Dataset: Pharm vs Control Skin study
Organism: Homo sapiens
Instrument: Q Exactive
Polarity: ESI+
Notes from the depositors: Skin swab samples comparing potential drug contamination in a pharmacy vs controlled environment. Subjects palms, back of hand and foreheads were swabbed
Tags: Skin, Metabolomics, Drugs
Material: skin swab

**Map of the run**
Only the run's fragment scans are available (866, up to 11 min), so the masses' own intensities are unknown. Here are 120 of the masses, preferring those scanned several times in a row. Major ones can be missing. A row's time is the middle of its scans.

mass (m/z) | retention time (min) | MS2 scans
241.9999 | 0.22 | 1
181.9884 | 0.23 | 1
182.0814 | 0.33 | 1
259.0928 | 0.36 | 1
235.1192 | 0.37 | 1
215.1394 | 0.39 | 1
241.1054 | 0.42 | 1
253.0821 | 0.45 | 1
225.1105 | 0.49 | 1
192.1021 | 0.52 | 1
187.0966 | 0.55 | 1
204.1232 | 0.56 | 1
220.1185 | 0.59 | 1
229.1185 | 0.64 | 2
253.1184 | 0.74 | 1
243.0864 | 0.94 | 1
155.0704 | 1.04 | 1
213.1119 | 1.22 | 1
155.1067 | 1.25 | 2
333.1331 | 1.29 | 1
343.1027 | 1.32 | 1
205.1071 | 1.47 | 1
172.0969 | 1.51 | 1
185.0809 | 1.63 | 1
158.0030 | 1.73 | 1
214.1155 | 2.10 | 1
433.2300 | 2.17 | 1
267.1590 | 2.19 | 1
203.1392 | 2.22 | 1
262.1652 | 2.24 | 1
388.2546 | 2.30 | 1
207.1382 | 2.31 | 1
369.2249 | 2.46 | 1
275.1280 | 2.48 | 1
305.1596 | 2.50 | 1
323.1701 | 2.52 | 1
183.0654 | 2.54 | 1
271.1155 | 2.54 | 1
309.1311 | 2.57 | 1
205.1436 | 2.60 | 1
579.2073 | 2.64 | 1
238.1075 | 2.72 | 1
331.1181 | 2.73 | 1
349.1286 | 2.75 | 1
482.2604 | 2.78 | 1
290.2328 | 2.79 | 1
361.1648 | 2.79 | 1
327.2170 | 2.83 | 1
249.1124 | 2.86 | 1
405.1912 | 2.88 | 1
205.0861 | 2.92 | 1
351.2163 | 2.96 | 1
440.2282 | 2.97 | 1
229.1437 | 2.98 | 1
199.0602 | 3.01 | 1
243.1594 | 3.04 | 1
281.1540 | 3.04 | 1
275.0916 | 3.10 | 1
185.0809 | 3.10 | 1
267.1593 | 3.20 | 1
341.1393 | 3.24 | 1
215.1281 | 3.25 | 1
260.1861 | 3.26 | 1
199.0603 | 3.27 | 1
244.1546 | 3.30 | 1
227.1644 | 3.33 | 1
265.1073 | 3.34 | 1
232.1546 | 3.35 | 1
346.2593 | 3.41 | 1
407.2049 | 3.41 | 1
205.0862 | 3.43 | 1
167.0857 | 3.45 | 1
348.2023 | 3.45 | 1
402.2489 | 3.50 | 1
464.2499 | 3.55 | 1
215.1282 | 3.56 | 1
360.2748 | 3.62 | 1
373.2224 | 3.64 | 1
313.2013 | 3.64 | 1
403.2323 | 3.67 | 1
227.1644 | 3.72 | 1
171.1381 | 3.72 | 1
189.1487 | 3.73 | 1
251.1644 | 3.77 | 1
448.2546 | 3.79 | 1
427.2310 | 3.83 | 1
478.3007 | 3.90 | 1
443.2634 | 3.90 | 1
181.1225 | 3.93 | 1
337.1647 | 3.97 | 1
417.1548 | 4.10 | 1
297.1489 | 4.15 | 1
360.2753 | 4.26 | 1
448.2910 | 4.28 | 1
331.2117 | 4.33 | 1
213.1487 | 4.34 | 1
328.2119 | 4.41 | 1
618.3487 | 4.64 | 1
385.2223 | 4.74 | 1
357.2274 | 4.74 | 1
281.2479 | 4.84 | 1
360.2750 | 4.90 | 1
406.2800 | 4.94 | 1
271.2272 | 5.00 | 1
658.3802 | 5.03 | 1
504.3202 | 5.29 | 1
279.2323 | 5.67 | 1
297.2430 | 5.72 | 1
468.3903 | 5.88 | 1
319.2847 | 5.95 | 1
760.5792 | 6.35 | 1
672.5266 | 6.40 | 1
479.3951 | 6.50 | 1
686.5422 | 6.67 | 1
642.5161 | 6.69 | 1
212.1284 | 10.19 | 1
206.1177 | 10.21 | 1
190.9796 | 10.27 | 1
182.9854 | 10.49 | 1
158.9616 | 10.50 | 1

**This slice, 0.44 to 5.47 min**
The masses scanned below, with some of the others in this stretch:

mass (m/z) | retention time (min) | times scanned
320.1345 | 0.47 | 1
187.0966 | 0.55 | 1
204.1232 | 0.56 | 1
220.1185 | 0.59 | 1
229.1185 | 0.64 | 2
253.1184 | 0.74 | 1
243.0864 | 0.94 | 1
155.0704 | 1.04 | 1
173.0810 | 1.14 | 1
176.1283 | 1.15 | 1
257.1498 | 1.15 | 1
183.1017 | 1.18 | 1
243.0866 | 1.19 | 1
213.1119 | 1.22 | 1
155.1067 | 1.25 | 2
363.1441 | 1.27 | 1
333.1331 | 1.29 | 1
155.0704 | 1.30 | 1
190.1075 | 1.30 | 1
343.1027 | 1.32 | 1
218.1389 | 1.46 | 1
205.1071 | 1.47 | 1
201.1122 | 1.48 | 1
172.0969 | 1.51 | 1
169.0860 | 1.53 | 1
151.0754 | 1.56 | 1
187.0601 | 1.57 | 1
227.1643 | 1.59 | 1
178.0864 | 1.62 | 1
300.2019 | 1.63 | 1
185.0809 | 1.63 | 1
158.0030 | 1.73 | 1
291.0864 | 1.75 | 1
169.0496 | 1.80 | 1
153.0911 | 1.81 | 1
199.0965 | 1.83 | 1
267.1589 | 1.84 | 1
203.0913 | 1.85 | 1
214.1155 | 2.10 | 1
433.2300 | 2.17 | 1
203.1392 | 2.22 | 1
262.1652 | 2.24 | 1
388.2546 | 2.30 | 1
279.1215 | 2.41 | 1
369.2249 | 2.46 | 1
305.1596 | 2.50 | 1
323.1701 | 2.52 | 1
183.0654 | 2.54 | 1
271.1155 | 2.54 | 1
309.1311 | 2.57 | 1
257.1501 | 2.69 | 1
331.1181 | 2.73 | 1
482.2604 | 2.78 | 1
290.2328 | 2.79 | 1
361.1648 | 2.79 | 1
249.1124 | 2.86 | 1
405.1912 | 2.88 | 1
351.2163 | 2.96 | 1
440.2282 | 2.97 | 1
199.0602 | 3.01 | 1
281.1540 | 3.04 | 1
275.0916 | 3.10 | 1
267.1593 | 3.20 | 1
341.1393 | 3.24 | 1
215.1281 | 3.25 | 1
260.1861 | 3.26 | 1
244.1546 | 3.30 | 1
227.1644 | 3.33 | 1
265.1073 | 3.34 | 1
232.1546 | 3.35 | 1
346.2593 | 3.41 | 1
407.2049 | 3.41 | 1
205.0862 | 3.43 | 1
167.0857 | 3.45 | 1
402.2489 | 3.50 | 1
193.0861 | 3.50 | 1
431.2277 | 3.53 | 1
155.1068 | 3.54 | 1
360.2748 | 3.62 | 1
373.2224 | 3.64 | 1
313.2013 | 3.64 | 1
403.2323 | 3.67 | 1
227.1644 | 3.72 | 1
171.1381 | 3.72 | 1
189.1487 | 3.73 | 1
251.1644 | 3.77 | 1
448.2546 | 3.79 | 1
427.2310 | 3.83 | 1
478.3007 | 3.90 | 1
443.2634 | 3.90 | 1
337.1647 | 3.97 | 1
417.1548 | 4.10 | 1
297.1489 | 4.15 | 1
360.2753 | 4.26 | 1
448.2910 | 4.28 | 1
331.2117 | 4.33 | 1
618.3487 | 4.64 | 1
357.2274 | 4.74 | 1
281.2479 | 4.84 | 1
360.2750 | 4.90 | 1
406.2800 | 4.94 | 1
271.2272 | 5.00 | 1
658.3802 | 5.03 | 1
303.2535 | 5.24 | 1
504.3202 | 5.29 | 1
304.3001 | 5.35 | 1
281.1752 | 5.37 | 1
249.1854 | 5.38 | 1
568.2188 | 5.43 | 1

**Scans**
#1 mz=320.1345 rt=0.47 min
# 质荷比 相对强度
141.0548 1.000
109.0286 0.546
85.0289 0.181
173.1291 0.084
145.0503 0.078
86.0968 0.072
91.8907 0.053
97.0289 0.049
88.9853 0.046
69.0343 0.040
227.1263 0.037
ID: Ion C13H22NO8+, likely [M+NH4]+ of C13H18O8; structure open. Confidence 0.99. Likely class: Organooxygen compounds.
Structure candidates for C13H18O8 [M+NH4]+, most likely first: 0.06 COc1c(O)cccc1OC1OC(CO)C(O)C(O)C1O | 0.05 Methoxybenzenediol + O-Hex, COc1cc(O)ccc1OC1OC(CO)C(O)C(O)C1O | 0.03 COc1ccc(O)c(OC2OC(CO)C(O)C(O)C2O)c1 | 0.86 something else
Annotated peaks: 69.0343 C4H5O+ | 85.0289 C4H5O2+ | 97.0289 C5H5O2+ | 109.0286 C6H5O2+ | 141.0548 C7H9O3+ | 145.0503 C6H9O4+

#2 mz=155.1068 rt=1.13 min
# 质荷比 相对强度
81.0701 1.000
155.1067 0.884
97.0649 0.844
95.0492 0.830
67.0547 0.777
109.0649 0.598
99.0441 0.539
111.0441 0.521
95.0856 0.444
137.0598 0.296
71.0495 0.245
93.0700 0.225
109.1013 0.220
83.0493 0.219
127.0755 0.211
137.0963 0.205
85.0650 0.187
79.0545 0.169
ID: The ion is C9H15O2+. Confidence 1.00.
Annotated peaks: 67.0547 C5H7+ (loss of C4H8O2) | 71.0495 C4H7O+ (loss of C5H8O) | 79.0545 C6H7+ (loss of C3H8O2) | 81.0701 C6H9+ (loss of C3H6O2) | 83.0493 C5H7O+ (loss of C4H8O) | 85.0650 C5H9O+ (loss of C4H6O) | 93.0700 C7H9+ (loss of C2H6O2) | 95.0492 C6H7O+ (loss of C3H8O) | 95.0856 C7H11+ (loss of C2H4O2) | 97.0649 C6H9O+ (loss of C3H6O) | 99.0441 C5H7O2+ (loss of C4H8) | 109.0649 C7H9O+ (loss of C2H6O) | 109.1013 C8H13+ (loss of CH2O2) | 111.0441 C6H7O2+ (loss of C3H8) | 127.0755 C7H11O2+ (loss of C2H4) | 137.0963 C9H13O+ (loss of H2O) | 155.1067 precursor

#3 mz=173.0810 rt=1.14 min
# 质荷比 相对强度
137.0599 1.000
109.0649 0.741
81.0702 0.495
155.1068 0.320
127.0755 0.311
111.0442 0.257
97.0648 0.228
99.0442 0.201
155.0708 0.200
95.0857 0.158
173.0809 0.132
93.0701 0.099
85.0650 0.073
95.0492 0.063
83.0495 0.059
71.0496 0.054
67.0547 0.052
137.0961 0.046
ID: The ion is C8H13O4+. Confidence 1.00.
Annotated peaks: 67.0547 C5H7+ | 71.0496 C4H7O+ | 81.0702 C6H9+ (loss of C2H4O4) | 83.0495 C5H7O+ (loss of C3H6O3) | 85.0650 C5H9O+ (loss of C3H4O3) | 93.0701 C7H9+ (loss of CH4O4) | 95.0492 C6H7O+ (loss of C2H6O3) | 95.0857 C7H11+ (loss of CH2O4) | 97.0648 C6H9O+ (loss of C2H4O3) | 99.0442 C5H7O2+ (loss of C3H6O2) | 109.0649 C7H9O+ (loss of CH2O2 + H2O) | 111.0442 C6H7O2+ (loss of C2H6O2) | 127.0755 C7H11O2+ (loss of CH2O2) | 137.0599 C8H9O2+ (loss of 2 H2O) | 155.0708 C8H11O3+ (loss of H2O) | 173.0809 precursor

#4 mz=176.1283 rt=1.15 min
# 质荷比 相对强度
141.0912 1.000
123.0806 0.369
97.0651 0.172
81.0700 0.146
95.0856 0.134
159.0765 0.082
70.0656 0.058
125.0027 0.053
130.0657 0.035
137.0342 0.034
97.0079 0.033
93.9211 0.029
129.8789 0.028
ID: Ion C8H18NO3+, likely [M+NH4]+ of C8H14O3; structure open. Confidence 0.92.
Annotated peaks: 81.0700 C6H9+ | 95.0856 C7H11+ | 97.0651 C6H9O+ | 141.0912 C8H13O2+ (loss of H2O + NH3)

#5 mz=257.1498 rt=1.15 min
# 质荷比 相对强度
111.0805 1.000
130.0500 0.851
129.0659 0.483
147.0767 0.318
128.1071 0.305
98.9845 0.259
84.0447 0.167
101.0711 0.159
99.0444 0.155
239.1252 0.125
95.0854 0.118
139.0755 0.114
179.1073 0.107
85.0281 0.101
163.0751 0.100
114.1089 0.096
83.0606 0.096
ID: Ion C12H21N2O4+, likely [M+H]+ of C12H20N2O4; structure open. Confidence 0.71. Likely class: Carboxylic acids and derivatives.
Structure candidates for C12H20N2O4 [M+H]+, most likely first: 0.17 N(2)-[(2E)-3-methylhex-2-enoyl]-glutamine, CCCC(C)=CC(=O)NC(CCC(N)=O)C(=O)O | 0.06 5-amino-2-(hept-2-enoylamino)-5-oxopentanoic acid, CCCCC=CC(=O)NC(CCC(N)=O)C(=O)O (in silico) | 0.77 something else
Annotated peaks: 83.0606 C4H7N2+ | 84.0447 C4H6NO+ | 85.0281 C4H5O2+ | 95.0854 C7H11+ | 99.0444 C5H7O2+ | 101.0711 C4H9N2O+ | 111.0805 C7H11O+ | 128.1071 C7H14NO+ | 129.0659 C5H9N2O2+ | 130.0500 C5H8NO3+ | 139.0755 C8H11O2+ | 147.0767 C5H11N2O3+ | 163.0751 C10H11O2+ | 179.1073 C11H15O2+ (loss of CH6N2O2)

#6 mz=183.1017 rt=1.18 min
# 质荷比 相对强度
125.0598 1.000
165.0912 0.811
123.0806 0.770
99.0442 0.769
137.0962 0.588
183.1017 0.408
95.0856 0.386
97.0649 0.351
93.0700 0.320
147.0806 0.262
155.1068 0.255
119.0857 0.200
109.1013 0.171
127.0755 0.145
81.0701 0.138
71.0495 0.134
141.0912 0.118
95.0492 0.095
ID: The ion is C10H15O3+. Confidence 1.00.
Annotated peaks: 71.0495 C4H7O+ | 81.0701 C6H9+ | 93.0700 C7H9+ (loss of C3H6O3) | 95.0492 C6H7O+ (loss of C4H8O2) | 95.0856 C7H11+ (loss of C3H4O3) | 97.0649 C6H9O+ (loss of C4H6O2) | 99.0442 C5H7O2+ (loss of C5H8O) | 109.1013 C8H13+ (loss of C2H2O3) | 119.0857 C9H11+ (loss of CH2O2 + H2O) | 125.0598 C7H9O2+ (loss of C3H6O) | 127.0755 C7H11O2+ (loss of C3H4O) | 137.0962 C9H13O+ (loss of CH2O2) | 141.0912 C8H13O2+ (loss of C2H2O) | 147.0806 C10H11O+ (loss of 2 H2O) | 155.1068 C9H15O2+ (loss of CO) | 165.0912 C10H13O2+ (loss of H2O) | 183.1017 precursor

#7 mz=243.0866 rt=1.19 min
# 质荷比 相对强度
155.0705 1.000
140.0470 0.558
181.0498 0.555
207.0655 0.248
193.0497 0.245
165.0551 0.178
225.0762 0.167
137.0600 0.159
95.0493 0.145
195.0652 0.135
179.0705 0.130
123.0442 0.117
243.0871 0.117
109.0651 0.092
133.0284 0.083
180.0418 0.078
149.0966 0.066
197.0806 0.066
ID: Ion C11H15O6+, likely [M+H]+ of C11H14O6; structure open. Confidence 0.99. Likely class: Organooxygen compounds.
Structure candidates for C11H14O6 [M+H]+, most likely first: 0.48 2,3-dihydroxy-1-(4-hydroxy-3,5-dimethoxyphenyl)propan-1-one, COc1cc(C(=O)C(O)CO)cc(OC)c1O | 0.04 methyl 2-hydroxy-2-(4-hydroxy-3,5-dimethoxyphenyl)acetate, COC(=O)C(O)c1cc(OC)c(O)c(OC)c1 | 0.48 something else
Annotated peaks: 95.0493 C6H7O+ | 109.0651 C7H9O+ | 123.0442 C7H7O2+ | 133.0284 C8H5O2+ | 137.0600 C8H9O2+ | 140.0470 C7H8O3+• | 155.0705 C8H11O3+ (loss of C3H4O3) | 165.0551 C9H9O3+ (loss of C2H6O3) | 179.0705 C10H11O3+ (loss of CH2O2 + H2O) | 181.0498 C9H9O4+ (loss of C2H6O2) | 193.0497 C10H9O4+ | 195.0652 C10H11O4+ (loss of CH4O2) | 197.0806 C10H13O4+ (loss of CH2O2) | 207.0655 C11H11O4+ (loss of 2 H2O) | 225.0762 C11H13O5+ (loss of H2O) | 243.0871 precursor

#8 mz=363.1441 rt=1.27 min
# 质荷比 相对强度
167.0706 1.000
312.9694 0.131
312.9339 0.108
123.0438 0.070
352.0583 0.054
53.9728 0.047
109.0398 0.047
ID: Ion C19H23O7+, likely [M+H]+ of C19H22O7; structure open. Confidence 0.97.
Annotated peaks: 123.0438 C7H7O2+ | 167.0706 C9H11O3+

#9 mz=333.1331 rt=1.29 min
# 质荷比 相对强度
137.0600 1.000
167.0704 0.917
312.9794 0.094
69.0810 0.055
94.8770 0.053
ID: The ion is C18H21O6+. Confidence 0.91.
Annotated peaks: 137.0600 C8H9O2+ | 167.0704 C9H11O3+

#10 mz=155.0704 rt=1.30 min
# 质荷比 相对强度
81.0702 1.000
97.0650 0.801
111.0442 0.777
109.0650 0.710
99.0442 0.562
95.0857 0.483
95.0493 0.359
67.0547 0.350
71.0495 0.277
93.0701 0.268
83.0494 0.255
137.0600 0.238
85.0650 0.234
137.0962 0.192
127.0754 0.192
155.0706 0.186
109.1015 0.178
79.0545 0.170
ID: Level 3: related to the [M+H]+ ion of 2-(hydroxymethyl)benzoic acid, O=C(O)c1ccccc1CO, with +H2 (+2.0157 Da). So [M+H]+ of C8H10O3. Likely change: two more hydrogens (a reduced form). The link is tentative.
Annotated peaks: 67.0547 C5H7+ (loss of C3H4O3) | 71.0495 C4H7O+ (loss of C4H4O2) | 79.0545 C6H7+ (loss of C2H4O3) | 81.0702 C6H9+ (loss of C2H2O3) | 83.0494 C5H7O+ (loss of C3H4O2) | 85.0650 C5H9O+ (loss of C3H2O2) | 93.0701 C7H9+ (loss of CH2O3) | 95.0493 C6H7O+ (loss of C2H4O2) | 97.0650 C6H9O+ (loss of C2H2O2) | 99.0442 C5H7O2+ (loss of C3H4O) | 109.0650 C7H9O+ (loss of CH2O2) | 111.0442 C6H7O2+ (loss of C2H4O) | 127.0754 C7H11O2+ (loss of CO) | 137.0600 C8H9O2+ (loss of H2O) | 155.0706 precursor

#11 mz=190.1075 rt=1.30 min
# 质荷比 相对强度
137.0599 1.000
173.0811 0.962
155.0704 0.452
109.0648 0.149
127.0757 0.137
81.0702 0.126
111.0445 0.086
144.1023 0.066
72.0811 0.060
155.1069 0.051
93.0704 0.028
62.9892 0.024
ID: The ion is C8H16NO4+. Confidence 1.00.
Annotated peaks: 81.0702 C6H9+ | 109.0648 C7H9O+ | 111.0445 C6H7O2+ | 127.0757 C7H11O2+ (loss of CH5NO2) | 137.0599 C8H9O2+ (loss of 2 H2O + NH3) | 155.0704 C8H11O3+ (loss of H2O + NH3) | 173.0811 C8H13O4+ (loss of NH3)

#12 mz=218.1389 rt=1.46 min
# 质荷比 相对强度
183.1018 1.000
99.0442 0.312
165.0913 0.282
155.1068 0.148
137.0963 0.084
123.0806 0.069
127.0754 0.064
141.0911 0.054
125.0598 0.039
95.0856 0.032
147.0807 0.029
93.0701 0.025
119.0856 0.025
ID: The ion is C10H20NO4+. Confidence 1.00.
Annotated peaks: 99.0442 C5H7O2+ | 127.0754 C7H11O2+ (loss of C3H9NO2) | 137.0963 C9H13O+ | 141.0911 C8H13O2+ (loss of C2H7NO2) | 155.1068 C9H15O2+ (loss of CH5NO2) | 165.0913 C10H13O2+ (loss of 2 H2O + NH3) | 183.1018 C10H15O3+ (loss of H2O + NH3)

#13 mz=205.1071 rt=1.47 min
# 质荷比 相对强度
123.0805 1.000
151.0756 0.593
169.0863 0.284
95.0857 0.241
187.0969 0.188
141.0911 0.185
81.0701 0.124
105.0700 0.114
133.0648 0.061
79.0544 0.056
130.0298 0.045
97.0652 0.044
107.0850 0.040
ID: Ion C9H17O5+, likely [M+H]+ of C9H16O5; structure open. Confidence 0.96.
Annotated peaks: 79.0544 C6H7+ | 81.0701 C6H9+ | 95.0857 C7H11+ | 97.0652 C6H9O+ | 105.0700 C8H9+ | 107.0850 C8H11+ | 133.0648 C9H9O+ | 141.0911 C8H13O2+ (loss of CH2O2 + H2O) | 151.0756 C9H11O2+ (loss of 3 H2O) | 169.0863 C9H13O3+ (loss of 2 H2O) | 187.0969 C9H15O4+ (loss of H2O)

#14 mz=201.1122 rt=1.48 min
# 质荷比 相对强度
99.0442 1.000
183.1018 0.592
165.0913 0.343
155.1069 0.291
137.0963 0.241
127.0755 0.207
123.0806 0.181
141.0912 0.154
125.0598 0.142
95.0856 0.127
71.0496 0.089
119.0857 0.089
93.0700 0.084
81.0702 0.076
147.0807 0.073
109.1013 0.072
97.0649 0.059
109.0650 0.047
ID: Ion C10H17O4+, likely [M+H]+ of C10H16O4; structure open. Confidence 0.92.
Structure candidates for C10H16O4 [M+H]+, most likely first: 0.31 6,9-dioxo-decanoic acid, CC(=O)CCC(=O)CCCCC(=O)O | 0.69 something else
Annotated peaks: 71.0496 C4H7O+ | 81.0702 C6H9+ | 93.0700 C7H9+ | 95.0856 C7H11+ | 97.0649 C6H9O+ | 99.0442 C5H7O2+ | 109.0650 C7H9O+ (loss of C3H8O3) | 109.1013 C8H13+ (loss of C2H4O4) | 119.0857 C9H11+ | 125.0598 C7H9O2+ (loss of C3H8O2) | 127.0755 C7H11O2+ (loss of C3H6O2) | 137.0963 C9H13O+ (loss of CH2O2 + H2O) | 141.0912 C8H13O2+ (loss of C2H4O2) | 147.0807 C10H11O+ (loss of 3 H2O) | 155.1069 C9H15O2+ (loss of CH2O2) | 165.0913 C10H13O2+ (loss of 2 H2O) | 183.1018 C10H15O3+ (loss of H2O)

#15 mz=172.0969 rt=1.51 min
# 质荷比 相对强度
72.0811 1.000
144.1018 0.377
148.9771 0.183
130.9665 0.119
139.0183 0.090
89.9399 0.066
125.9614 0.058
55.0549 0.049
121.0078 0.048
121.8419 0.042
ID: The ion is C8H14NO3+. Confidence 1.00.
Annotated peaks: 55.0549 C4H7+ | 72.0811 C4H10N+ | 144.1018 C7H14NO2+ (loss of CO)

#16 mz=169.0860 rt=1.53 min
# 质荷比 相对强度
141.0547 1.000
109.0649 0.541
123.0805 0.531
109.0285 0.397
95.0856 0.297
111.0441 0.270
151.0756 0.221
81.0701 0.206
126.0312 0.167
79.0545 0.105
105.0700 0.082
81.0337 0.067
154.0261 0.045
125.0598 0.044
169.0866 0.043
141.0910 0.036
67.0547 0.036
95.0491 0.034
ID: The ion is C9H13O3+. Confidence 1.00.
Annotated peaks: 79.0545 C6H7+ (loss of C3H6O3) | 81.0337 C5H5O+ (loss of C4H8O2) | 81.0701 C6H9+ (loss of C3H4O3) | 95.0856 C7H11+ (loss of C2H2O3) | 105.0700 C8H9+ (loss of CH2O2 + H2O) | 109.0285 C6H5O2+ (loss of C3H8O) | 109.0649 C7H9O+ (loss of C2H4O2) | 111.0441 C6H7O2+ (loss of C3H6O) | 125.0598 C7H9O2+ (loss of C2H4O) | 126.0312 C6H6O3+• | 141.0547 C7H9O3+ (loss of C2H4) | 151.0756 C9H11O2+ (loss of H2O) | 169.0866 precursor

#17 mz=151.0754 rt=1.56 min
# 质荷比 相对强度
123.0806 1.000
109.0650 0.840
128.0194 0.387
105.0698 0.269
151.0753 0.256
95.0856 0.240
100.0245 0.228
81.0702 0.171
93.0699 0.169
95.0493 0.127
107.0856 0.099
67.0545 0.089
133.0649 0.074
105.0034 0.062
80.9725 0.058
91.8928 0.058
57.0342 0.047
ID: The ion is C9H11O2+. Confidence 1.00.
Structure candidates for C9H12O3 [M+H-H2O]+, most likely first: 0.12 4-(cyclopenten-1-yl)-4-oxobutanoic acid, O=C(O)CCC(=O)C1=CCCC1 | 0.08 3-(4-oxocyclohex-2-en-1-yl)propanoic acid, O=C(O)CCC1C=CC(=O)CC1 | 0.80 something else
Annotated peaks: 57.0342 C3H5O+ (loss of C6H6O) | 67.0545 C5H7+ (loss of C4H4O2) | 81.0702 C6H9+ (loss of C3H2O2) | 93.0699 C7H9+ (loss of C2H2O2) | 95.0493 C6H7O+ (loss of C3H4O) | 95.0856 C7H11+ (loss of C2O2) | 105.0698 C8H9+ (loss of CH2O2) | 107.0856 C8H11+ (loss of CO2) | 109.0650 C7H9O+ (loss of C2H2O) | 133.0649 C9H9O+ (loss of H2O) | 151.0753 precursor

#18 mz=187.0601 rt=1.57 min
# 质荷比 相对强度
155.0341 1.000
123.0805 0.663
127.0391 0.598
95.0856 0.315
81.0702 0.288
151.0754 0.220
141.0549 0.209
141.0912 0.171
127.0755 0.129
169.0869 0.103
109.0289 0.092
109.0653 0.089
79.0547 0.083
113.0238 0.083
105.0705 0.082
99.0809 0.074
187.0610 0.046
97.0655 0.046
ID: Ion C8H11O5+, likely [M+H]+ of C8H10O5; structure open. Confidence 0.83.
Structure candidates for C8H10O5 [M+H]+, most likely first: 0.18 methyl 2-(3-methoxy-5-oxo-2H-furan-2-yl)acetate, COC(=O)CC1OC(=O)C=C1OC | 0.82 something else
Annotated peaks: 79.0547 C6H7+ | 81.0702 C6H9+ | 97.0655 C6H9O+ (loss of C2H2O4) | 99.0809 C6H11O+ (loss of C2O4) | 109.0289 C6H5O2+ (loss of C2H6O3) | 109.0653 C7H9O+ (loss of CH2O4) | 113.0238 C5H5O3+ (loss of C3H6O2) | 127.0391 C6H7O3+ (loss of C2H4O2) | 141.0549 C7H9O3+ (loss of CH2O2) | 155.0341 C7H7O4+ (loss of CH4O) | 187.0610 precursor

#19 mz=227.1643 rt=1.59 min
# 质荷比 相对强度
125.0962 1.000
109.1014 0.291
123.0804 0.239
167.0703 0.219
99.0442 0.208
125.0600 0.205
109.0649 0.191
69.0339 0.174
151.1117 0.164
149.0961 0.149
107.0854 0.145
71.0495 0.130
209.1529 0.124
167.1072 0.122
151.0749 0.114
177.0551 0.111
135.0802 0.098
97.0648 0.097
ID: The ion is C13H23O3+. Confidence 1.00.
Annotated peaks: 69.0339 C4H5O+ | 71.0495 C4H7O+ | 97.0648 C6H9O+ | 99.0442 C5H7O2+ | 107.0854 C8H11+ | 109.0649 C7H9O+ | 109.1014 C8H13+ | 125.0600 C7H9O2+ | 125.0962 C8H13O+ | 149.0961 C10H13O+ | 151.1117 C10H15O+ (loss of C3H8O2) | 167.1072 C10H15O2+ (loss of C3H8O) | 209.1529 C13H21O2+ (loss of H2O)

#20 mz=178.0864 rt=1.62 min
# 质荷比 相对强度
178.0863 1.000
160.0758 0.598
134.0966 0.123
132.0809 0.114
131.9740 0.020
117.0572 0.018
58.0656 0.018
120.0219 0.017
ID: Ion C10H12NO2+, likely [M+H]+ of C10H11NO2; structure open. Confidence 0.89.
Structure candidates for C10H11NO2 [M+H]+, most likely first: 0.06 CN1CC23CC1C=CC2=CC(=O)O3 | 0.06 3-(methylaminomethyl)-3H-2-benzofuran-1-one, CNCC1OC(=O)c2ccccc21 | 0.88 something else
Annotated peaks: 132.0809 C9H10N+ (loss of CH2O2) | 134.0966 C9H12N+ (loss of CO2) | 160.0758 C10H10NO+ (loss of H2O) | 178.0863 precursor

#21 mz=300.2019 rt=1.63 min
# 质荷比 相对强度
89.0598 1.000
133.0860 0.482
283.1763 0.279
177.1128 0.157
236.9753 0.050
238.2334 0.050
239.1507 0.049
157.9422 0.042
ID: [M+NH4]+ of C12H26O7: Hexaethylene glycol, OCCOCCOCCOCCOCCOCCO. Confidence 0.94. Likely class: Organooxygen compounds.
Structure candidates for C12H26O7 [M+NH4]+, most likely first: 0.94 Hexaethylene glycol, OCCOCCOCCOCCOCCOCCO | 0.06 something else
Annotated peaks: 89.0598 C4H9O2+ (*CCOCCO) | 133.0860 C6H13O3+ (*CCOCCOCCO) | 283.1763 C12H27O7+ (loss of NH3)

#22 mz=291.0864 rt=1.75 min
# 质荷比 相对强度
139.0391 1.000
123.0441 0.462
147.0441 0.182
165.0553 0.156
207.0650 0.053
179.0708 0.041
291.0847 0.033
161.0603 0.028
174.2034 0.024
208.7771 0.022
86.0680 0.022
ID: Neutral formula C15H14O6 ([M+H]+); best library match epicatechin, SMILES Oc1cc(O)c2c(c1)OC(c1ccc(O)c(O)c1)C(O)C2. Alternative with the same formula: 3`,4,4`,5,7-Pentahydroxyflavan (Oc1cc(O)c2c(c1)OC(c1ccc(O)c(O)c1)CC2O). (Flavonoids).
Annotated peaks: 123.0441 C7H7O2+ | 139.0391 C7H7O3+ | 147.0441 C9H7O2+ | 161.0603 C10H9O2+ | 165.0553 C9H9O3+ | 179.0708 C10H11O3+ | 207.0650 C11H11O4+ (loss of C4H4O2) | 291.0847 precursor

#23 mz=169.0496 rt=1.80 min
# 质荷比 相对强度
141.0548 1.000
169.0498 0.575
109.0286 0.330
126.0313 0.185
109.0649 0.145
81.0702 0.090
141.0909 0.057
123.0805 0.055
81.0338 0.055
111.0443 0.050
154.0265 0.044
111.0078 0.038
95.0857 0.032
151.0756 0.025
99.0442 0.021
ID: The ion is C8H9O4+. Confidence 1.00.
Annotated peaks: 81.0338 C5H5O+ (loss of C3H4O3) | 81.0702 C6H9+ (loss of C2O4) | 109.0286 C6H5O2+ (loss of C2H4O2) | 111.0443 C6H7O2+ (loss of C2H2O2) | 126.0313 C6H6O3+• | 141.0548 C7H9O3+ (loss of CO) | 169.0498 precursor

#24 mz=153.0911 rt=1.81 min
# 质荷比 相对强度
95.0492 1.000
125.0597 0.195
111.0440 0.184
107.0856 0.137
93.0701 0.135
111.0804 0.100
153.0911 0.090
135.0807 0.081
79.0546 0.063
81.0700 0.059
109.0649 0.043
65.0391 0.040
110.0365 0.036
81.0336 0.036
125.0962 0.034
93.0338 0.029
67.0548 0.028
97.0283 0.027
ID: The ion is C9H13O2+. Confidence 1.00.
Annotated peaks: 65.0391 C5H5+ (loss of C4H8O2) | 79.0546 C6H7+ (loss of C3H6O2) | 81.0700 C6H9+ (loss of C3H4O2) | 93.0701 C7H9+ (loss of C2H4O2) | 95.0492 C6H7O+ (loss of C3H6O) | 107.0856 C8H11+ (loss of CH2O2) | 109.0649 C7H9O+ (loss of C2H4O) | 111.0440 C6H7O2+ (loss of C3H6) | 111.0804 C7H11O+ (loss of C2H2O) | 125.0597 C7H9O2+ (loss of C2H4) | 135.0807 C9H11O+ (loss of H2O) | 153.0911 precursor

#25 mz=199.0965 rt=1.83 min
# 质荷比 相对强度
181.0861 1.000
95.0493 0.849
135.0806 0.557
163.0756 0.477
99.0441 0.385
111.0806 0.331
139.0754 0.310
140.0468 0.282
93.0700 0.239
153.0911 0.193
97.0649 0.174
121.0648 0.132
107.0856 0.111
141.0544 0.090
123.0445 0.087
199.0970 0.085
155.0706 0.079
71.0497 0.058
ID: The ion is C10H15O4+. Confidence 1.00.
Annotated peaks: 71.0497 C4H7O+ | 93.0700 C7H9+ | 95.0493 C6H7O+ | 97.0649 C6H9O+ | 99.0441 C5H7O2+ | 107.0856 C8H11+ (loss of C2H4O4) | 111.0806 C7H11O+ (loss of C3H4O3) | 121.0648 C8H9O+ (loss of C2H6O3) | 123.0445 C7H7O2+ (loss of C3H8O2) | 135.0806 C9H11O+ (loss of CH2O2 + H2O) | 139.0754 C8H11O2+ (loss of C2H4O2) | 140.0468 C7H8O3+• | 141.0544 C7H9O3+ (loss of C3H6O) | 153.0911 C9H13O2+ (loss of CH2O2) | 155.0706 C8H11O3+ (loss of C2H4O) | 163.0756 C10H11O2+ (loss of 2 H2O) | 181.0861 C10H13O3+ (loss of H2O) | 199.0970 precursor

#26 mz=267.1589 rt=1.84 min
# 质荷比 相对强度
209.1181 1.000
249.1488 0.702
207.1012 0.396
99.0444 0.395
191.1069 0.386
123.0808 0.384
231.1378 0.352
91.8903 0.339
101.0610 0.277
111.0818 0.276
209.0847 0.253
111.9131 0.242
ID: The ion is C15H23O4+. Confidence 0.97.
Annotated peaks: 99.0444 C5H7O2+ | 191.1069 C12H15O2+ (loss of C3H8O2) | 207.1012 C12H15O3+ (loss of C3H8O) | 209.1181 C12H17O3+ (loss of C3H6O) | 231.1378 C15H19O2+ (loss of 2 H2O) | 249.1488 C15H21O3+ (loss of H2O)

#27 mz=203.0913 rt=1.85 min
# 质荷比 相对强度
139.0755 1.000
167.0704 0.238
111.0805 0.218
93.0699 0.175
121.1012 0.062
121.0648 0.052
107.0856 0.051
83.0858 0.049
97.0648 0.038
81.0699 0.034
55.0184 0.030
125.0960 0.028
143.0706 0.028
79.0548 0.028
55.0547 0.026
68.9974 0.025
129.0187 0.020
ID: Ion C9H15O5+, likely [M+H]+ of C9H14O5; structure open. Confidence 0.90.
Annotated peaks: 83.0858 C6H11+ | 93.0699 C7H9+ | 107.0856 C8H11+ (loss of CH4O5) | 111.0805 C7H11O+ (loss of C2H4O4) | 121.0648 C8H9O+ | 139.0755 C8H11O2+ (loss of CH2O2 + H2O) | 167.0704 C9H11O3+ (loss of 2 H2O)

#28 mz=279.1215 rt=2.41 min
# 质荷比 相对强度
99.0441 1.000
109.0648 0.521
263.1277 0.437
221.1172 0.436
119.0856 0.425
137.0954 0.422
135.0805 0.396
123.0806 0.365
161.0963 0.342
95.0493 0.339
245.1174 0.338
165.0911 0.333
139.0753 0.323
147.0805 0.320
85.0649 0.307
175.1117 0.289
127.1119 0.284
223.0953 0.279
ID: Tentative composition C15H19O5+. Confidence 0.64.
Annotated peaks: 85.0649 C5H9O+ | 95.0493 C6H7O+ | 99.0441 C5H7O2+ | 109.0648 C7H9O+ | 119.0856 C9H11+ | 127.1119 C8H15O+ | 135.0805 C9H11O+ | 137.0954 C9H13O+ | 139.0753 C8H11O2+ | 147.0805 C10H11O+ | 161.0963 C11H13O+ | 165.0911 C10H13O2+ | 175.1117 C12H15O+ | 221.1172 C13H17O3+ (loss of C2H2O2)

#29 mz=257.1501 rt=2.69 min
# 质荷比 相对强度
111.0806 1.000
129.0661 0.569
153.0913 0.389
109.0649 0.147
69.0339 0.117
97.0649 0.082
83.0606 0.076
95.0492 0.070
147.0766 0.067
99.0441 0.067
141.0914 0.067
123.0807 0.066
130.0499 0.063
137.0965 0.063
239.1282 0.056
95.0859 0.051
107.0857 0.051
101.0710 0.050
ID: Ion C12H21N2O4+, likely [M+H]+ of C12H20N2O4; structure open. Confidence 0.90. Likely class: Carboxylic acids and derivatives.
Structure candidates for C12H20N2O4 [M+H]+, most likely first: 0.17 N(2)-[(2E)-3-methylhex-2-enoyl]-glutamine, CCCC(C)=CC(=O)NC(CCC(N)=O)C(=O)O | 0.83 something else
Annotated peaks: 69.0339 C4H5O+ | 83.0606 C4H7N2+ | 95.0492 C6H7O+ | 95.0859 C7H11+ | 97.0649 C6H9O+ | 99.0441 C5H7O2+ | 101.0710 C4H9N2O+ | 107.0857 C8H11+ | 109.0649 C7H9O+ | 111.0806 C7H11O+ | 129.0661 C5H9N2O2+ | 130.0499 C5H8NO3+ | 137.0965 C9H13O+ | 141.0914 C8H13O2+ | 147.0766 C5H11N2O3+ | 153.0913 C9H13O2+

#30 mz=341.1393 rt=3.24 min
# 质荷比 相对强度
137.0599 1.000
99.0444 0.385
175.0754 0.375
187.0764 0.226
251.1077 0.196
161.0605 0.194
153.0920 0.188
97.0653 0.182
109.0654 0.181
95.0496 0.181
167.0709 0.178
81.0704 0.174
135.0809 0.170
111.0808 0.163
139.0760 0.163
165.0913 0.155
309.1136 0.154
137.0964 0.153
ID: Tentative composition C20H21O5+. A better scan would help confirm this. Confidence 0.83.
Annotated peaks: 81.0704 C6H9+ | 95.0496 C6H7O+ | 97.0653 C6H9O+ | 99.0444 C5H7O2+ | 109.0654 C7H9O+ | 111.0808 C7H11O+ | 135.0809 C9H11O+ | 137.0599 C8H9O2+ | 137.0964 C9H13O+ | 139.0760 C8H11O2+ | 153.0920 C9H13O2+ | 161.0605 C10H9O2+ | 165.0913 C10H13O2+ | 167.0709 C9H11O3+ | 175.0754 C11H11O2+ | 187.0764 C12H11O2+ | 251.1077 C17H15O2+ (loss of C3H6O3)

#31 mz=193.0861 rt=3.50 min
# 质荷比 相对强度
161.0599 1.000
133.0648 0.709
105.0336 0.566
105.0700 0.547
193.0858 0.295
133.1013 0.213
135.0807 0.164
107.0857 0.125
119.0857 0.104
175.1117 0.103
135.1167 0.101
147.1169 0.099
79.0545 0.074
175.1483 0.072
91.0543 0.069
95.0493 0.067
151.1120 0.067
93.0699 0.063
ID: The ion is C11H13O3+. Confidence 1.00.
Annotated peaks: 79.0545 C6H7+ | 91.0543 C7H7+ | 93.0699 C7H9+ | 95.0493 C6H7O+ (loss of C5H6O2) | 105.0336 C7H5O+ (loss of C4H8O2) | 105.0700 C8H9+ (loss of C3H4O3) | 107.0857 C8H11+ (loss of C3H2O3) | 119.0857 C9H11+ (loss of C2H2O3) | 133.0648 C9H9O+ (loss of C2H4O2) | 135.0807 C9H11O+ (loss of C2H2O2) | 161.0599 C10H9O2+ (loss of CH4O) | 193.0858 precursor

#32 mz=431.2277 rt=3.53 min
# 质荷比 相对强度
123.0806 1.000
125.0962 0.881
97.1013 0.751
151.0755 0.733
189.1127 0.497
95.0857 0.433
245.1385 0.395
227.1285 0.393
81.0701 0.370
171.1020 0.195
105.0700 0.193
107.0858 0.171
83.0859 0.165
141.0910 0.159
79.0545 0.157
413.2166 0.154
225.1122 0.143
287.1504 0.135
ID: The ion is C21H35O9+. Confidence 0.97.
Annotated peaks: 79.0545 C6H7+ | 81.0701 C6H9+ | 83.0859 C6H11+ | 95.0857 C7H11+ | 97.1013 C7H13+ | 105.0700 C8H9+ | 107.0858 C8H11+ | 125.0962 C8H13O+ | 141.0910 C8H13O2+ | 151.0755 C9H11O2+ | 171.1020 C9H15O3+ | 189.1127 C9H17O4+ | 225.1122 C12H17O4+ | 227.1285 C12H19O4+ | 245.1385 C12H21O5+ | 413.2166 C21H33O8+ (loss of H2O)

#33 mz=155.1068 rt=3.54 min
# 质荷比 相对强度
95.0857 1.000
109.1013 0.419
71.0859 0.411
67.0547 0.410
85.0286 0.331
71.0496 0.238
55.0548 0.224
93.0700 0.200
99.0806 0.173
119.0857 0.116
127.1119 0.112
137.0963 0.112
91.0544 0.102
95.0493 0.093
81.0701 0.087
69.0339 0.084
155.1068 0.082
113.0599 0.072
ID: The ion is C9H15O2+. Confidence 1.00.
Annotated peaks: 55.0548 C4H7+ | 67.0547 C5H7+ (loss of C4H8O2) | 69.0339 C4H5O+ (loss of C5H10O) | 71.0496 C4H7O+ (loss of C5H8O) | 71.0859 C5H11+ (loss of C4H4O2) | 81.0701 C6H9+ (loss of C3H6O2) | 85.0286 C4H5O2+ (loss of C5H10) | 91.0544 C7H7+ | 93.0700 C7H9+ (loss of C2H6O2) | 95.0493 C6H7O+ (loss of C3H8O) | 95.0857 C7H11+ (loss of C2H4O2) | 99.0806 C6H11O+ (loss of C3H4O) | 109.1013 C8H13+ (loss of CH2O2) | 113.0599 C6H9O2+ (loss of C3H6) | 119.0857 C9H11+ (loss of 2 H2O) | 127.1119 C8H15O+ (loss of CO) | 137.0963 C9H13O+ (loss of H2O) | 155.1068 precursor

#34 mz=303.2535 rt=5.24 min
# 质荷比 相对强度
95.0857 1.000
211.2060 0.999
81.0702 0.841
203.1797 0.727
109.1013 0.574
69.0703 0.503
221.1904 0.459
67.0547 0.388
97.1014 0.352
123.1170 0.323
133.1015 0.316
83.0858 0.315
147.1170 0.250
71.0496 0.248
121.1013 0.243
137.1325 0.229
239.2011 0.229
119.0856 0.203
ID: Ion C17H35O4+, likely [M+H]+ of C17H34O4; structure open. Confidence 0.98. Likely class: Fatty Acyls.
Annotated peaks: 67.0547 C5H7+ | 69.0703 C5H9+ | 71.0496 C4H7O+ | 81.0702 C6H9+ | 83.0858 C6H11+ | 95.0857 C7H11+ | 97.1014 C7H13+ | 109.1013 C8H13+ | 119.0856 C9H11+ | 121.1013 C9H13+ | 123.1170 C9H15+ | 133.1015 C10H13+ | 137.1325 C10H17+ | 147.1170 C11H15+ | 203.1797 C15H23+ | 211.2060 C14H27O+ (loss of C3H8O3) | 221.1904 C15H25O+ | 239.2011 C15H27O2+

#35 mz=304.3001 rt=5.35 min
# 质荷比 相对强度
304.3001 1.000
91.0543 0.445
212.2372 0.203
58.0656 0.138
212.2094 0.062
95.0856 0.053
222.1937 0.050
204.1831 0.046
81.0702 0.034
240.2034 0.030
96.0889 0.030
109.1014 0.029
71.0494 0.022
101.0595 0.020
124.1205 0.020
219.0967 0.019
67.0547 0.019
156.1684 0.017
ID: Benzododecinium, CCCCCCCCCCCC[N+](C)(C)Cc1ccccc1 or a close isomer (C21H38N, [M]+). Confidence 0.90. Likely class: Benzene and substituted derivatives.
Annotated peaks: 58.0656 C3H8N+ | 67.0547 C5H7+ | 81.0702 C6H9+ | 91.0543 C7H7+ | 95.0856 C7H11+ | 109.1014 C8H13+ | 212.2372 C14H30N+ (loss of C7H8) | 304.3001 precursor

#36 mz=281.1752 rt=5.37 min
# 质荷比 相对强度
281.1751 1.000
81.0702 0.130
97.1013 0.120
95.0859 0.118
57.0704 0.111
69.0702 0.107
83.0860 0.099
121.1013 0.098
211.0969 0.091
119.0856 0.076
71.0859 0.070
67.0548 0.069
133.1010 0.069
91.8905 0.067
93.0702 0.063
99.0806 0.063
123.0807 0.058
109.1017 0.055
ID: The ion is C16H25O4+. Confidence 1.00.
Annotated peaks: 57.0704 C4H9+ | 67.0548 C5H7+ | 69.0702 C5H9+ | 71.0859 C5H11+ | 81.0702 C6H9+ | 83.0860 C6H11+ | 93.0702 C7H9+ | 95.0859 C7H11+ | 97.1013 C7H13+ | 99.0806 C6H11O+ | 109.1017 C8H13+ | 119.0856 C9H11+ | 121.1013 C9H13+ | 133.1010 C10H13+ | 211.0969 C11H15O4+ (loss of C5H10) | 281.1751 precursor

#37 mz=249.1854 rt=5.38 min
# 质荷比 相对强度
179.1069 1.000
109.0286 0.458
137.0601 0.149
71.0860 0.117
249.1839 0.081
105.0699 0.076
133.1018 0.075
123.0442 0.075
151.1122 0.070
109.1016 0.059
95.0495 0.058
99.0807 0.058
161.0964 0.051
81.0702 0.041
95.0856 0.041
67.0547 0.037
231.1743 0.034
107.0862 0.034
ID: The ion is C16H25O2+. Confidence 0.99.
Annotated peaks: 71.0860 C5H11+ | 81.0702 C6H9+ | 95.0495 C6H7O+ | 95.0856 C7H11+ | 99.0807 C6H11O+ | 105.0699 C8H9+ | 109.0286 C6H5O2+ | 109.1016 C8H13+ | 123.0442 C7H7O2+ | 133.1018 C10H13+ | 137.0601 C8H9O2+ | 151.1122 C10H15O+ (loss of C6H10O) | 161.0964 C11H13O+ (loss of C5H12O) | 179.1069 C11H15O2+ (loss of C5H10) | 249.1839 precursor

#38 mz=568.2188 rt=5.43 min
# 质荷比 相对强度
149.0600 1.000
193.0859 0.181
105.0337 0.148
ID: Ion C30H34NO10+, likely [M+NH4]+ of C30H30O10; structure open. Confidence 0.99.
Structure candidates for C30H30O10 [M+NH4]+, most likely first: 0.19 O=C(OCCOCCOC(=O)c1ccccc1C(=O)OCCOCCOC(=O)c1ccccc1)c1ccccc1 (in silico) | 0.81 something else
Annotated peaks: 105.0337 C7H5O+ | 149.0600 C9H9O2+ | 193.0859 C11H13O3+

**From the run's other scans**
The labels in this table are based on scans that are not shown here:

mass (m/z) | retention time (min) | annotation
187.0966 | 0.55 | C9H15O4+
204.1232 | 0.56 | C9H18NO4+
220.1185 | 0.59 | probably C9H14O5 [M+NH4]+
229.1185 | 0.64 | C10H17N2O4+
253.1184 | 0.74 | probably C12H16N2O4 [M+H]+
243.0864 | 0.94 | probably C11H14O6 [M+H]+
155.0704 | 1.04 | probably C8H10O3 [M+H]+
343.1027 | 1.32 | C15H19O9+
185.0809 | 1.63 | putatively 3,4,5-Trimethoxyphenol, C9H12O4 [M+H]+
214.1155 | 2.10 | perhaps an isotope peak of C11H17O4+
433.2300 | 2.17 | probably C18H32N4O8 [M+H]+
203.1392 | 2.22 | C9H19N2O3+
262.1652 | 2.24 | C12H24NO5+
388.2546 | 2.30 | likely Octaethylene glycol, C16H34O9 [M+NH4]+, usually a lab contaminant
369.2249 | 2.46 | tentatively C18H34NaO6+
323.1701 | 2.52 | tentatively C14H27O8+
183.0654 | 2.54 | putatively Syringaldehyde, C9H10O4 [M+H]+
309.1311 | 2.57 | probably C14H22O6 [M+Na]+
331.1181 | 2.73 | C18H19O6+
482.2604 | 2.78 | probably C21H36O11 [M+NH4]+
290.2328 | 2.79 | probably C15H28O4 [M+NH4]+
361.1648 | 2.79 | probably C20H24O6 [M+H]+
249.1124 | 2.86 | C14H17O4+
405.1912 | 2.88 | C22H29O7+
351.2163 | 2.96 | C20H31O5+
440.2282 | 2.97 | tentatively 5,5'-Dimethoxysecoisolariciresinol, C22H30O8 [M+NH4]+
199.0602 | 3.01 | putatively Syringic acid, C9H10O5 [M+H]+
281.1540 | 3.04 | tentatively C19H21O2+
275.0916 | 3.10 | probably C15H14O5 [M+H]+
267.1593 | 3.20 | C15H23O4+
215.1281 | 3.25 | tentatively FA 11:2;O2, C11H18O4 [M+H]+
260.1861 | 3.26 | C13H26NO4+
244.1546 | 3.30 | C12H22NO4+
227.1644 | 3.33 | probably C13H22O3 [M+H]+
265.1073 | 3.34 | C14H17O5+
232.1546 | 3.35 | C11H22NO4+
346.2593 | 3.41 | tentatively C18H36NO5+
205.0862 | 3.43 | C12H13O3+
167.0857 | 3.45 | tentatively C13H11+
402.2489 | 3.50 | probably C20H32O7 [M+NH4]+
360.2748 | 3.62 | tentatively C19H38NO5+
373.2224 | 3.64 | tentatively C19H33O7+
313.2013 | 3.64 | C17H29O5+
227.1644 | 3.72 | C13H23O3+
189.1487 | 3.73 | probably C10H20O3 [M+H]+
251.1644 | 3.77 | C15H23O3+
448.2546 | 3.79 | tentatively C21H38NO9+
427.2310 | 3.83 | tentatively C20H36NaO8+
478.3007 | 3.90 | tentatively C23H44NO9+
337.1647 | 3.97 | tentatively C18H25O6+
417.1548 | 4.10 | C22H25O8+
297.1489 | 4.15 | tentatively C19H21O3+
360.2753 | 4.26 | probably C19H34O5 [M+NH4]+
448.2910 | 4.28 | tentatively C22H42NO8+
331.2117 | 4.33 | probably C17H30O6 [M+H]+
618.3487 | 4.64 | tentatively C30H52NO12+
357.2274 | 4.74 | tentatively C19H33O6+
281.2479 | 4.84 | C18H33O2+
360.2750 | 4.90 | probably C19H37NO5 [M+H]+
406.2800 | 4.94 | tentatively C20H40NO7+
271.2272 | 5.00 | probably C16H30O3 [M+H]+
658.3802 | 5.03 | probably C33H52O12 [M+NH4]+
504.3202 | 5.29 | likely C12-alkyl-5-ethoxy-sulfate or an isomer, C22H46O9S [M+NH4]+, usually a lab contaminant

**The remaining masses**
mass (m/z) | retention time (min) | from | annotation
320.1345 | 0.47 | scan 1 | probably C13H18O8 [M+NH4]+
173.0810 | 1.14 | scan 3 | C8H13O4+
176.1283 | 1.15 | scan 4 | probably C8H14O3 [M+NH4]+
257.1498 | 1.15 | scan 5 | probably C12H20N2O4 [M+H]+
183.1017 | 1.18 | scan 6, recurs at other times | C10H15O3+ (perhaps background, or a peak's tail)
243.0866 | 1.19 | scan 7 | probably C11H14O6 [M+H]+
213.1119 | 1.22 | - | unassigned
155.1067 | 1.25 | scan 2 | C9H15O2+
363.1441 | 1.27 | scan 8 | probably C19H22O7 [M+H]+
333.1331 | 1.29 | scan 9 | C18H21O6+
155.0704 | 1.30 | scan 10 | probably C8H10O3 [M+H]+
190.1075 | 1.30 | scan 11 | C8H16NO4+
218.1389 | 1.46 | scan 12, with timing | probably [M+NH4]+ of the molecule that gives 201.1122 (C10H16O4)
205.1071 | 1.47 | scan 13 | probably C9H16O5 [M+H]+
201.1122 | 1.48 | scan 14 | probably C10H16O4 [M+H]+
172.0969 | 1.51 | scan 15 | C8H14NO3+
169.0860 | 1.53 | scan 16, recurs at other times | C9H13O3+ (perhaps background, or a peak's tail)
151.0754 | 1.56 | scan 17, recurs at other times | C9H11O2+ (perhaps background, or a peak's tail)
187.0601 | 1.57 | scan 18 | probably C8H10O5 [M+H]+
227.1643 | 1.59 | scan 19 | C13H23O3+
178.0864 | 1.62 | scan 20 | probably C10H11NO2 [M+H]+
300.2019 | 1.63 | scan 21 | Hexaethylene glycol, C12H26O7 [M+NH4]+, usually a lab contaminant
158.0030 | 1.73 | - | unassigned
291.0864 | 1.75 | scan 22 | putatively epicatechin or an isomer, C15H14O6 [M+H]+
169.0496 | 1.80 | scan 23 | C8H9O4+
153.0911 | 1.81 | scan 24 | C9H13O2+
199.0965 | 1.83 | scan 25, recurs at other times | C10H15O4+ (perhaps background, or a peak's tail)
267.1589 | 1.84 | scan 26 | C15H23O4+
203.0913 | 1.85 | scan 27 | probably C9H14O5 [M+H]+
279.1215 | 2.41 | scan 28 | tentatively C15H19O5+
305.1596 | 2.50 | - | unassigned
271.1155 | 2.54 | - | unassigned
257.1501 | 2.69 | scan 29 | probably C12H20N2O4 [M+H]+
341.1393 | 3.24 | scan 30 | tentatively C20H21O5+
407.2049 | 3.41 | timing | probably [M+Na]+ of the molecule that gives 402.2489 (C20H32O7)
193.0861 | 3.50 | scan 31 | C11H13O3+
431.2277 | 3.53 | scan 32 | C21H35O9+
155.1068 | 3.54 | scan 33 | C9H15O2+
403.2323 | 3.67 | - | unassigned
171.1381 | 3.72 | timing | probably [M+H-H2O]+ of the molecule that gives 189.1487 (C10H20O3)
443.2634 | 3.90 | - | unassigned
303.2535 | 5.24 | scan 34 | probably C17H34O4 [M+H]+
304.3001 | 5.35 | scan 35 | Benzododecinium or an isomer, C21H38N [M]+, usually a lab contaminant
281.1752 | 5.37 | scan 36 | C16H25O4+
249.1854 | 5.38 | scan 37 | C16H25O2+
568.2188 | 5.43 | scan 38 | probably C30H30O10 [M+NH4]+

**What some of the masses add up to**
- At 1.48 min, 2 masses probably come from one molecule, C10H16O4: 201.1122 [M+H]+ and 218.1389 [M+NH4]+.
- At 3.50 min, 2 masses probably come from one molecule, C20H32O7: 402.2489 [M+NH4]+ and 407.2049 [M+Na]+.
- At 3.73 min, 2 masses probably come from one molecule, C10H20O3: 189.1487 [M+H]+ and 171.1381 [M+H-H2O]+.